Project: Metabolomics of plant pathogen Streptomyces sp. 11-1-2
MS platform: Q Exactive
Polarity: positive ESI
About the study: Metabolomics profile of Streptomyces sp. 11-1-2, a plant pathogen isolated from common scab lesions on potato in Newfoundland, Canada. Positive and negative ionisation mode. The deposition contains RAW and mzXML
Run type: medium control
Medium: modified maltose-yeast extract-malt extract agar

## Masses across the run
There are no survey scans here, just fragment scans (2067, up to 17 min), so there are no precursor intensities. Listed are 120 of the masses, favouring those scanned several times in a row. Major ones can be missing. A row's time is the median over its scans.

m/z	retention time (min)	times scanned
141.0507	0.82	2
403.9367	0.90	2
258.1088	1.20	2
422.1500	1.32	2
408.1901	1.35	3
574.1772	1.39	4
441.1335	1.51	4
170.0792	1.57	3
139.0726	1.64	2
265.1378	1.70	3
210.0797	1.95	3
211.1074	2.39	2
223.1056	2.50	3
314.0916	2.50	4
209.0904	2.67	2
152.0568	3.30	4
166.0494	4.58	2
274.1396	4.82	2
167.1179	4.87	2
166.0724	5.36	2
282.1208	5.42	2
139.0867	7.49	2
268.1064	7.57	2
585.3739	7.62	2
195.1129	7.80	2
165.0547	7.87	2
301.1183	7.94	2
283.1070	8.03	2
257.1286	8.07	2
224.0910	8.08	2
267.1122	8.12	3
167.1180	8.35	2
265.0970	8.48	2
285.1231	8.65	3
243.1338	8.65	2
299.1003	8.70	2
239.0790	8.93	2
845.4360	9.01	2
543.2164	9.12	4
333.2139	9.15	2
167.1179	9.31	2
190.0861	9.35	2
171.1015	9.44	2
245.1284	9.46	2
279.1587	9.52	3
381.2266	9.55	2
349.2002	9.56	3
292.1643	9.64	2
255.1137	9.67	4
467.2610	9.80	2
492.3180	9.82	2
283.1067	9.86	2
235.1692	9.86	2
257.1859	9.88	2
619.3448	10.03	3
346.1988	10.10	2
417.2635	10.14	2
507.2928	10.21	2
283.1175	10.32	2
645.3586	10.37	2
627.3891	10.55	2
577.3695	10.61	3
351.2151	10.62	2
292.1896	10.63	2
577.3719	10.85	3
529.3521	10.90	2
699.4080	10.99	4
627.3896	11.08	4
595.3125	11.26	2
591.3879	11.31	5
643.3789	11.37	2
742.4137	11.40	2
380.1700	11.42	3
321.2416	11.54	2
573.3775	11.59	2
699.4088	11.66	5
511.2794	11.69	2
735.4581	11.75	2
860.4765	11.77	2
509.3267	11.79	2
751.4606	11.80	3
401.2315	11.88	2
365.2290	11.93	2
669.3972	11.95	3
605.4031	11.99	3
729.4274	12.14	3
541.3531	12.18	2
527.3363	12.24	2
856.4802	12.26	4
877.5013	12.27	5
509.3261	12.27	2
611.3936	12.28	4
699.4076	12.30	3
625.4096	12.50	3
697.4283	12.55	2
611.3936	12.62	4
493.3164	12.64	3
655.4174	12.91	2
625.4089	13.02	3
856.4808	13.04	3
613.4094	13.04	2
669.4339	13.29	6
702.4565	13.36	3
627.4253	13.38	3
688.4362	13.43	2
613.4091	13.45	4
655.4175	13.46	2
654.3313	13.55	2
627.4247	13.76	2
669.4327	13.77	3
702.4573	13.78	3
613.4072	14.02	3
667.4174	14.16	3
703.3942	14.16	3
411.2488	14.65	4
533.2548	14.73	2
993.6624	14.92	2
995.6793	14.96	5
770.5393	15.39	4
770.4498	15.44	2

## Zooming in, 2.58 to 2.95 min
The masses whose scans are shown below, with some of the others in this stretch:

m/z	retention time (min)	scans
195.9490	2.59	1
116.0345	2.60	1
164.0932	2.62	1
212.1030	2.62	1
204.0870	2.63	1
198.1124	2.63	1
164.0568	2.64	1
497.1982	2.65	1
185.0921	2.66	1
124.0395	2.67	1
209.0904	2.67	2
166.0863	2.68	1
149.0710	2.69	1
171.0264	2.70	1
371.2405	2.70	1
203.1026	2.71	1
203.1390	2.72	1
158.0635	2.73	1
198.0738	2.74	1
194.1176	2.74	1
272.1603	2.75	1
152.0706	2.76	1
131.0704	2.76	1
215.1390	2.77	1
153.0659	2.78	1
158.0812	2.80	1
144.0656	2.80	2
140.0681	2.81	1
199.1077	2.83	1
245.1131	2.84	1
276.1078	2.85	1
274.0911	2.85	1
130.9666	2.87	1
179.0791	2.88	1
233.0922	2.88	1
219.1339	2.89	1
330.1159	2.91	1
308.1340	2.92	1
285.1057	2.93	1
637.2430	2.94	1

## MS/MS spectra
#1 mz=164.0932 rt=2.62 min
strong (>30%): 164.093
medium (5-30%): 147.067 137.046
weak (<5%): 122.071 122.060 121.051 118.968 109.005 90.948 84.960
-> Ion C7H10N5+, likely [M+H]+ of C7H9N5; structure open.

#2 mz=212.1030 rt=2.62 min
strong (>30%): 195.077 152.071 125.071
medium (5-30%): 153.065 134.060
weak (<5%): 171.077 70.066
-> Ion C9H14N3O3+, likely [M+H]+ of C9H13N3O3; structure open. Likely class: Carboxylic acids and derivatives.
Ranked candidates for C9H13N3O3 [M+H]+: NC(=O)CC1NC(=O)C2CCCN2C1=O (in silico) (12%); none of these (88%)
Peak assignments: 70.066 = C4H8N+; 125.071 = C6H9N2O+; 134.060 = C8H8NO+; 152.071 = C8H10NO2+; 153.065 = C7H9N2O2+; 195.077 = C9H11N2O3+

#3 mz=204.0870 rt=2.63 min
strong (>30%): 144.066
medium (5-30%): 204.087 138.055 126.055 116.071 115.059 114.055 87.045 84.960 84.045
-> Ion formula C8H14NO5+; adduct and structure open.
Peak assignments: 84.045 = C4H6NO+; 87.045 = C4H7O2+; 114.055 = C5H8NO2+; 116.071 = C5H10NO2+; 126.055 = C6H8NO2+; 138.055 = C7H8NO2+; 144.066 = C6H10NO3+; 204.087 = precursor

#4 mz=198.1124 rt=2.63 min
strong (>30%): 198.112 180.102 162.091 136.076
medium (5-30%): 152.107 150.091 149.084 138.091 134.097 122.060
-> Ion C10H16NO3+, likely [M+H]+ of C10H15NO3; structure open.
Peak assignments: 122.060 = C7H8NO+; 134.097 = C9H12N+; 136.076 = C8H10NO+; 138.091 = C8H12NO+; 149.084 = C9H11NO+•; 150.091 = C9H12NO+; 152.107 = C9H14NO+; 162.091 = C10H12NO+; 180.102 = C10H14NO2+; 198.112 = precursor

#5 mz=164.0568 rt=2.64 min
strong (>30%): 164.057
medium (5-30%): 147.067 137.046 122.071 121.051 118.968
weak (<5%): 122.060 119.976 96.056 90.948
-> Ion C6H6N5O+, likely [M+H]+ of C6H5N5O; structure open.

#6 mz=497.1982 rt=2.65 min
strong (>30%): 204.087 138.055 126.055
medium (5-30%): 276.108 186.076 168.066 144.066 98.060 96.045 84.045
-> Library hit: (NAG)(NAM)-None; C19H32N2O13; [M+H]+; CC(=O)NC1C(OC2C(CO)OC(O)C(NC(C)=O)C2OC(C)C(=O)O)OC(CO)C(O)C1O. (Organic oxygen compounds / Organooxygen compounds).
Peak assignments: 84.045 = C4H6NO+; 98.060 = C5H8NO+; 126.055 = C6H8NO2+; 138.055 = C7H8NO2+; 144.066 = C6H10NO3+; 168.066 = C8H10NO3+; 186.076 = C8H12NO4+; 204.087 = C8H14NO5+ HexNAc oxonium; 276.108 = C11H18NO7+ from *C1C(CO)OC(O)C(NC(C)=O)C1OC(C)C(=O)O

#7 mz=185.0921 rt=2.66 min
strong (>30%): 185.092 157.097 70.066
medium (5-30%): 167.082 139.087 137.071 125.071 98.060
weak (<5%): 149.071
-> Ion C8H13N2O3+, likely [M+H]+ of C8H12N2O3; structure open.
Ranked candidates for C8H12N2O3 [M+H]+: O=C1NC(CO)C(=O)N2CCCC12 (17%); none of these (83%)
Peak assignments: 70.066 = C4H8N+; 98.060 = C5H8NO+; 125.071 = C6H9N2O+; 137.071 = C7H9N2O+; 139.087 = C7H11N2O+; 157.097 = C7H13N2O2+; 167.082 = C8H11N2O2+; 185.092 = precursor

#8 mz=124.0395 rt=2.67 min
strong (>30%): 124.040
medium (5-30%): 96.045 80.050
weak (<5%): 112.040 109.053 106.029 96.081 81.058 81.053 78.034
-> Ion formula probably C6H6NO2+. This scan alone may not settle the call.
Ranked candidates for C6H5NO2 [M+H]+: nicotinic acid, O=C(O)c1cccnc1 (39%); none of these (61%)
Peak assignments: 78.034 = C5H4N+; 80.050 = C5H6N+; 96.045 = C5H6NO+; 106.029 = C6H4NO+; 124.040 = precursor

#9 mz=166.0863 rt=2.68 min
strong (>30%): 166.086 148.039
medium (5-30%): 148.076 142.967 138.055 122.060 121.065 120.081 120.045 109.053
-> Ion C9H12NO2+, likely [M+H]+ of C9H11NO2; structure open.

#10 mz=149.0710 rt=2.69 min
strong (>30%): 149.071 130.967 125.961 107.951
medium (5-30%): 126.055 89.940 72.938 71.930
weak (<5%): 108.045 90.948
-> Ion formula C8H9N2O+; adduct and structure open. This scan alone may not settle the call. Some main peaks are unassigned, so the spectrum may be mixed.

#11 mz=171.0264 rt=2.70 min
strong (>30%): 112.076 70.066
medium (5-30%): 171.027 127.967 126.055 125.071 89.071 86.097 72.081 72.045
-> Not annotated.

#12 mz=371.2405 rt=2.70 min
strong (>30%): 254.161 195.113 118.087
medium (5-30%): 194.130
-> Fragments with one fitting formula: 118.087 C5H12NO2+.

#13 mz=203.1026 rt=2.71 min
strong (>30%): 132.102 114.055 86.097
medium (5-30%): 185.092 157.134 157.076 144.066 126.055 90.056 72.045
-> Ion C8H15N2O4+, likely [M+H]+ of C8H14N2O4; structure open. Likely class: Carboxylic acids and derivatives.
Ranked candidates for C8H14N2O4 [M+H]+: 3-(3-acetamidopropanoylamino)propanoic acid, CC(=O)NCCC(=O)NCCC(=O)O (8%); 2-[[(2S)-2-acetamidopropanoyl]amino]propanoic acid, CC(=O)NC(C)C(=O)NC(C)C(=O)O (5%); 2-(3-acetamidopropanoylamino)propanoic acid, CC(=O)NCCC(=O)NC(C)C(=O)O (in silico) (4%); none of these (83%)
Peak assignments: 72.045 = C3H6NO+; 86.097 = C5H12N+; 90.056 = C3H8NO2+; 114.055 = C5H8NO2+; 126.055 = C6H8NO2+; 132.102 = C6H14NO2+; 144.066 = C6H10NO3+; 185.092 = C8H13N2O3+

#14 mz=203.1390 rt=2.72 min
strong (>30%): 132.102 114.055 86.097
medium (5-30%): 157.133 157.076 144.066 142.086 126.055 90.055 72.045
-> Ion C9H19N2O3+, likely [M+H]+ of C9H18N2O3; structure open.
Peak assignments: 72.045 = C3H6NO+; 86.097 = C5H12N+; 90.055 = C3H8NO2+; 114.055 = C5H8NO2+; 126.055 = C6H8NO2+; 132.102 = C6H14NO2+; 142.086 = C7H12NO2+; 144.066 = C6H10NO3+; 157.133 = C8H17N2O+

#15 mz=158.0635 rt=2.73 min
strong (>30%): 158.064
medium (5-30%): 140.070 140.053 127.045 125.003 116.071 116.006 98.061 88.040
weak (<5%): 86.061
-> Tentatively 2-(2,4-dimethyl-1,3-thiazol-5-yl)ethanol, Cc1nc(C)c(CCO)s1 or a related isomer (C7H11NOS, [M+H]+). Likely class: Azoles.
Ranked candidates for C7H11NOS [M+H]+: 2-(2,4-dimethyl-1,3-thiazol-5-yl)ethanol, Cc1nc(C)c(CCO)s1 (36%); none of these (64%)
Peak assignments: 86.061 = C4H8NO+; 98.061 = C5H8NO+; 140.053 = C7H10NS+; 158.064 = precursor

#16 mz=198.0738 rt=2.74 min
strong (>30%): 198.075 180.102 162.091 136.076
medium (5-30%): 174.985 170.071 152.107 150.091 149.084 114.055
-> Ion formula probably C7H13NNaO4+. Another ion of the same compound would help confirm this. Some main peaks are unassigned, so the spectrum may be mixed.

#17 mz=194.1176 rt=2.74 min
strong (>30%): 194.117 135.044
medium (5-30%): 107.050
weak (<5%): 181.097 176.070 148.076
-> Ion formula C11H16NO2+; adduct and structure open.
Peak assignments: 107.050 = C7H7O+; 135.044 = C8H7O2+; 148.076 = C9H10NO+; 194.117 = precursor

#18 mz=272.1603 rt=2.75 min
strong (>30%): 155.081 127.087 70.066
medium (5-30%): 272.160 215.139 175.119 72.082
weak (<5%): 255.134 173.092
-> Ion C12H22N3O4+, likely [M+H]+ of C12H21N3O4; structure open. Likely class: Polypeptides.
Ranked candidates for C12H21N3O4 [M+H]+: Gly-Pro-Val, CC(C)C(NC(=O)C1CCCN1C(=O)CN)C(=O)O (53%); none of these (47%)
Peak assignments: 70.066 = C4H8N+; 72.082 = C4H10N+; 127.087 = C6H11N2O+; 155.081 = C7H11N2O2+; 215.139 = C10H19N2O3+; 272.160 = precursor

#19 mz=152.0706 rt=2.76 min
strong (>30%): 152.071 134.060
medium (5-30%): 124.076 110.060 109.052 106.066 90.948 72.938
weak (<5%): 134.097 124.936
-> Ion formula C8H10NO2+; adduct and structure open.
Peak assignments: 106.066 = C7H8N+; 110.060 = C6H8NO+; 124.076 = C7H10NO+; 134.060 = C8H8NO+; 152.071 = precursor

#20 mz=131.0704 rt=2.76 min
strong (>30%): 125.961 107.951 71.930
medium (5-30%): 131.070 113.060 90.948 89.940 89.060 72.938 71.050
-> Reads as inorganic or metal-containing ion.

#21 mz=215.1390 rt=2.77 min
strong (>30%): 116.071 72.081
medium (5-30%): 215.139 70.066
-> Likely Valylproline, CC(C)C(N)C(=O)N1CCCC1C(=O)O or a close isomer (C10H18N2O3, [M+H]+). Likely class: Carboxylic acids and derivatives.
Peak assignments: 70.066 = C4H8N+; 72.081 = C4H10N+; 116.071 = C5H10NO2+; 215.139 = precursor

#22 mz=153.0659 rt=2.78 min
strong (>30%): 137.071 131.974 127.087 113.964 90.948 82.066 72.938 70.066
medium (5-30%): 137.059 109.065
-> Ion formula C7H9N2O2+; adduct and structure open. Some main peaks are unassigned, so the spectrum may be mixed.

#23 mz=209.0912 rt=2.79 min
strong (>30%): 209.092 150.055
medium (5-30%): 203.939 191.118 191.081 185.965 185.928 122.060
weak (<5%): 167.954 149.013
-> Fragments with one fitting formula: 150.055 C8H8NO2+, 122.060 C7H8NO+.

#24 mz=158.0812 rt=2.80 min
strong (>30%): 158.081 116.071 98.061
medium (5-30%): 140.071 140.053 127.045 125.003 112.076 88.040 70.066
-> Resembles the [M+H]+ spectrum of N-acetyl-dl-glutamic acid (CC(=O)NC(CCC(=O)O)C(=O)O, m/z 190.0710); the precursor differs by -O2. Formula C7H11NO3, [M+H]+. Treat the relationship as a lead only.
Peak assignments: 70.066 = C4H8N+; 88.040 = C3H6NO2+; 98.061 = C5H8NO+; 112.076 = C6H10NO+; 116.071 = C5H10NO2+; 140.071 = C7H10NO2+; 158.081 = precursor

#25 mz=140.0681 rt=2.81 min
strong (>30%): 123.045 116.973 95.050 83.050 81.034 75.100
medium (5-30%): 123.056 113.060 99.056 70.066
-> Fragments with one fitting formula: 99.056 C4H7N2O+.

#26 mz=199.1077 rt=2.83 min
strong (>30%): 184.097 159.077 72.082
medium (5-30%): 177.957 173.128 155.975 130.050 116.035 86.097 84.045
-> Ion formula C9H15N2O3+; adduct and structure open.
Peak assignments: 72.082 = C4H10N+; 84.045 = C4H6NO+; 86.097 = C5H12N+; 116.035 = C4H6NO3+; 130.050 = C5H8NO3+; 159.077 = C6H11N2O3+

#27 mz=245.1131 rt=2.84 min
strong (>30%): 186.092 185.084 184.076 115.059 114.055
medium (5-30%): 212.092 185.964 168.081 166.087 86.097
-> Fragments with one fitting formula: 114.055 C5H8NO2+, 86.097 C5H12N+.

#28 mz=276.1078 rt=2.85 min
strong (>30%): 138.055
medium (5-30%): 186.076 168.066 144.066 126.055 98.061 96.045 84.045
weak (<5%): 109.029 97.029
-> Ion formula C11H18NO7+; adduct and structure open. Likely class: Organooxygen compounds.
Peak assignments: 84.045 = C4H6NO+; 96.045 = C5H6NO+; 98.061 = C5H8NO+; 126.055 = C6H8NO2+; 138.055 = C7H8NO2+; 144.066 = C6H10NO3+; 168.066 = C8H10NO3+; 186.076 = C8H12NO4+

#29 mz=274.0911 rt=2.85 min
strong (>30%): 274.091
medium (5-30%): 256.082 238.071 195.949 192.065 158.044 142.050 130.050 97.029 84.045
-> Ion formula C11H16NO7+; adduct and structure open. Likely class: Carboxylic acids and derivatives.
Ranked candidates for C11H17NO8 [M+H-H2O]+: N-Fructosyl pyroglutamate, O=C(O)C1CCC(=O)N1CC1(O)OC(CO)C(O)C1O (12%); O=C(O)C1CCC(=O)N1CC1(O)OCC(O)C(O)C1O (7%); O=C(CN1C(=O)CCC1C(=O)O)C(O)C(O)C(O)CO (4%); none of these (77%)
Peak assignments: 84.045 = C4H6NO+; 97.029 = C5H5O2+; 130.050 = C5H8NO3+; 142.050 = C6H8NO3+; 158.044 = C6H8NO4+; 192.065 = C10H10NO3+; 238.071 = C11H12NO5+; 256.082 = C11H14NO6+; 274.091 = precursor

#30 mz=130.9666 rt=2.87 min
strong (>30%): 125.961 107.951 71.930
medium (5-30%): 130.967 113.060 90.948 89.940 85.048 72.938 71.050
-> Reads as inorganic or metal-containing ion.

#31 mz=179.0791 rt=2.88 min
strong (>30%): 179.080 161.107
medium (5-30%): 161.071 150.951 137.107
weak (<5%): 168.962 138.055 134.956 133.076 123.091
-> No confident match or formula.

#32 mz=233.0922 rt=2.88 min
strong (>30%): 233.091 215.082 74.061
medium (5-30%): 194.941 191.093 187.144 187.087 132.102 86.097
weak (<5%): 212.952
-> Ion C12H13N2O3+, likely [M+H]+ of C12H12N2O3; structure open.
Peak assignments: 74.061 = C3H8NO+; 187.087 = C11H11N2O+; 215.082 = C12H11N2O2+; 233.091 = precursor

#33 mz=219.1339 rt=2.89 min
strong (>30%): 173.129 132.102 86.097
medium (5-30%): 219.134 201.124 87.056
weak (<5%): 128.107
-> Ion C9H19N2O4+, likely [M+H]+ of C9H18N2O4; structure open. Likely class: Carboxylic acids and derivatives.
Peak assignments: 86.097 = C5H12N+; 87.056 = C3H7N2O+; 128.107 = C7H14NO+; 132.102 = C6H14NO2+; 173.129 = C8H17N2O2+; 201.124 = C9H17N2O3+; 219.134 = precursor

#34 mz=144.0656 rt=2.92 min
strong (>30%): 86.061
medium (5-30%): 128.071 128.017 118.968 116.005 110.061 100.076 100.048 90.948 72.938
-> Ion formula C6H10NO3+; adduct and structure open. May be an in-source fragment.
Peak assignments: 86.061 = C4H8NO+; 100.076 = C5H10NO+

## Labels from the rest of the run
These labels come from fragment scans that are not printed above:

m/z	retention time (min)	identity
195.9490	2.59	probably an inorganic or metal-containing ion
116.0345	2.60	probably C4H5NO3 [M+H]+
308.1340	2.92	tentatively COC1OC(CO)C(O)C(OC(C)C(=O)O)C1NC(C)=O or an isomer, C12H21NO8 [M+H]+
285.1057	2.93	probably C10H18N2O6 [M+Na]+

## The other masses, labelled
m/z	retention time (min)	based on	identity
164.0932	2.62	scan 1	probably C7H9N5 [M+H]+
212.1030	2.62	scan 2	probably C9H13N3O3 [M+H]+
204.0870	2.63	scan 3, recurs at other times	C8H14NO5+ (perhaps background, or a peak's tail)
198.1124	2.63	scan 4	probably C10H15NO3 [M+H]+
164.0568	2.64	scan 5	probably C6H5N5O [M+H]+
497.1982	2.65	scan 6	putatively (NAG)(NAM)-None, C19H32N2O13 [M+H]+
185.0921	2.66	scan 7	probably C8H12N2O3 [M+H]+
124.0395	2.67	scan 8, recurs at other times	tentatively C6H6NO2+ (perhaps background, or a peak's tail)
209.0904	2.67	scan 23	unknown
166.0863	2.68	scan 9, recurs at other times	probably C9H11NO2 [M+H]+ (perhaps background, or a peak's tail)
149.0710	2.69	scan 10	probably C8H9N2O+ (the spectrum may be mixed)
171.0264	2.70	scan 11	unknown
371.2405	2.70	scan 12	unknown
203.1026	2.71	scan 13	probably C8H14N2O4 [M+H]+
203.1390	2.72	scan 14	probably C9H18N2O3 [M+H]+
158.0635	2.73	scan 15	tentatively 2-(2,4-dimethyl-1,3-thiazol-5-yl)ethanol or an isomer, C7H11NOS [M+H]+
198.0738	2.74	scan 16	tentatively C7H13NNaO4+ (the spectrum may be mixed)
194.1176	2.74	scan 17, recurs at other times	C11H16NO2+ (perhaps background, or a peak's tail)
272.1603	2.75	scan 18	probably C12H21N3O4 [M+H]+
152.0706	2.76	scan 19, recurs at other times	C8H10NO2+ (perhaps background, or a peak's tail)
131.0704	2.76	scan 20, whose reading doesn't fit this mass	unknown
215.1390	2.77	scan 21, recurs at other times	likely Valylproline or an isomer, C10H18N2O3 [M+H]+ (perhaps background, or a peak's tail)
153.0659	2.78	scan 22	probably C7H9N2O2+ (the spectrum may be mixed)
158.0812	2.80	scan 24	probably C7H11NO3 [M+H]+
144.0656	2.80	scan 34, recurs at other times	C6H10NO3+ (perhaps background, or a peak's tail)
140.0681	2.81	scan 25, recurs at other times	unknown (perhaps background, or a peak's tail)
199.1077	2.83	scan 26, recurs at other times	C9H15N2O3+ (perhaps background, or a peak's tail)
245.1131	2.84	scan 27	unknown
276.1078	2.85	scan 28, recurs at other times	C11H18NO7+ (perhaps background, or a peak's tail)
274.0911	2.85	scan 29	C11H16NO7+
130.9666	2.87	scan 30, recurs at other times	probably an inorganic or metal-containing ion (perhaps background, or a peak's tail)
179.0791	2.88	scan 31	unknown
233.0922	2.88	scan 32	probably C12H12N2O3 [M+H]+
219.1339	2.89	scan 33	probably C9H18N2O4 [M+H]+
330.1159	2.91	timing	probably [M+Na]+ of the molecule that gives 308.1340 (tentatively COC1OC(CO)C(O)C(OC(C)C(=O)O)C1NC(C)=O or an isomer)
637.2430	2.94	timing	probably [2M+Na]+ of the molecule that gives 308.1340 (tentatively COC1OC(CO)C(O)C(OC(C)C(=O)O)C1NC(C)=O or an isomer)

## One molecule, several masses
- At 2.92 min, 3 masses probably come from one molecule, tentatively COC1OC(CO)C(O)C(OC(C)C(=O)O)C1NC(C)=O or an isomer (C12H21NO8): 308.1340 [M+H]+, 330.1159 [M+Na]+ and 637.2430 [2M+Na]+.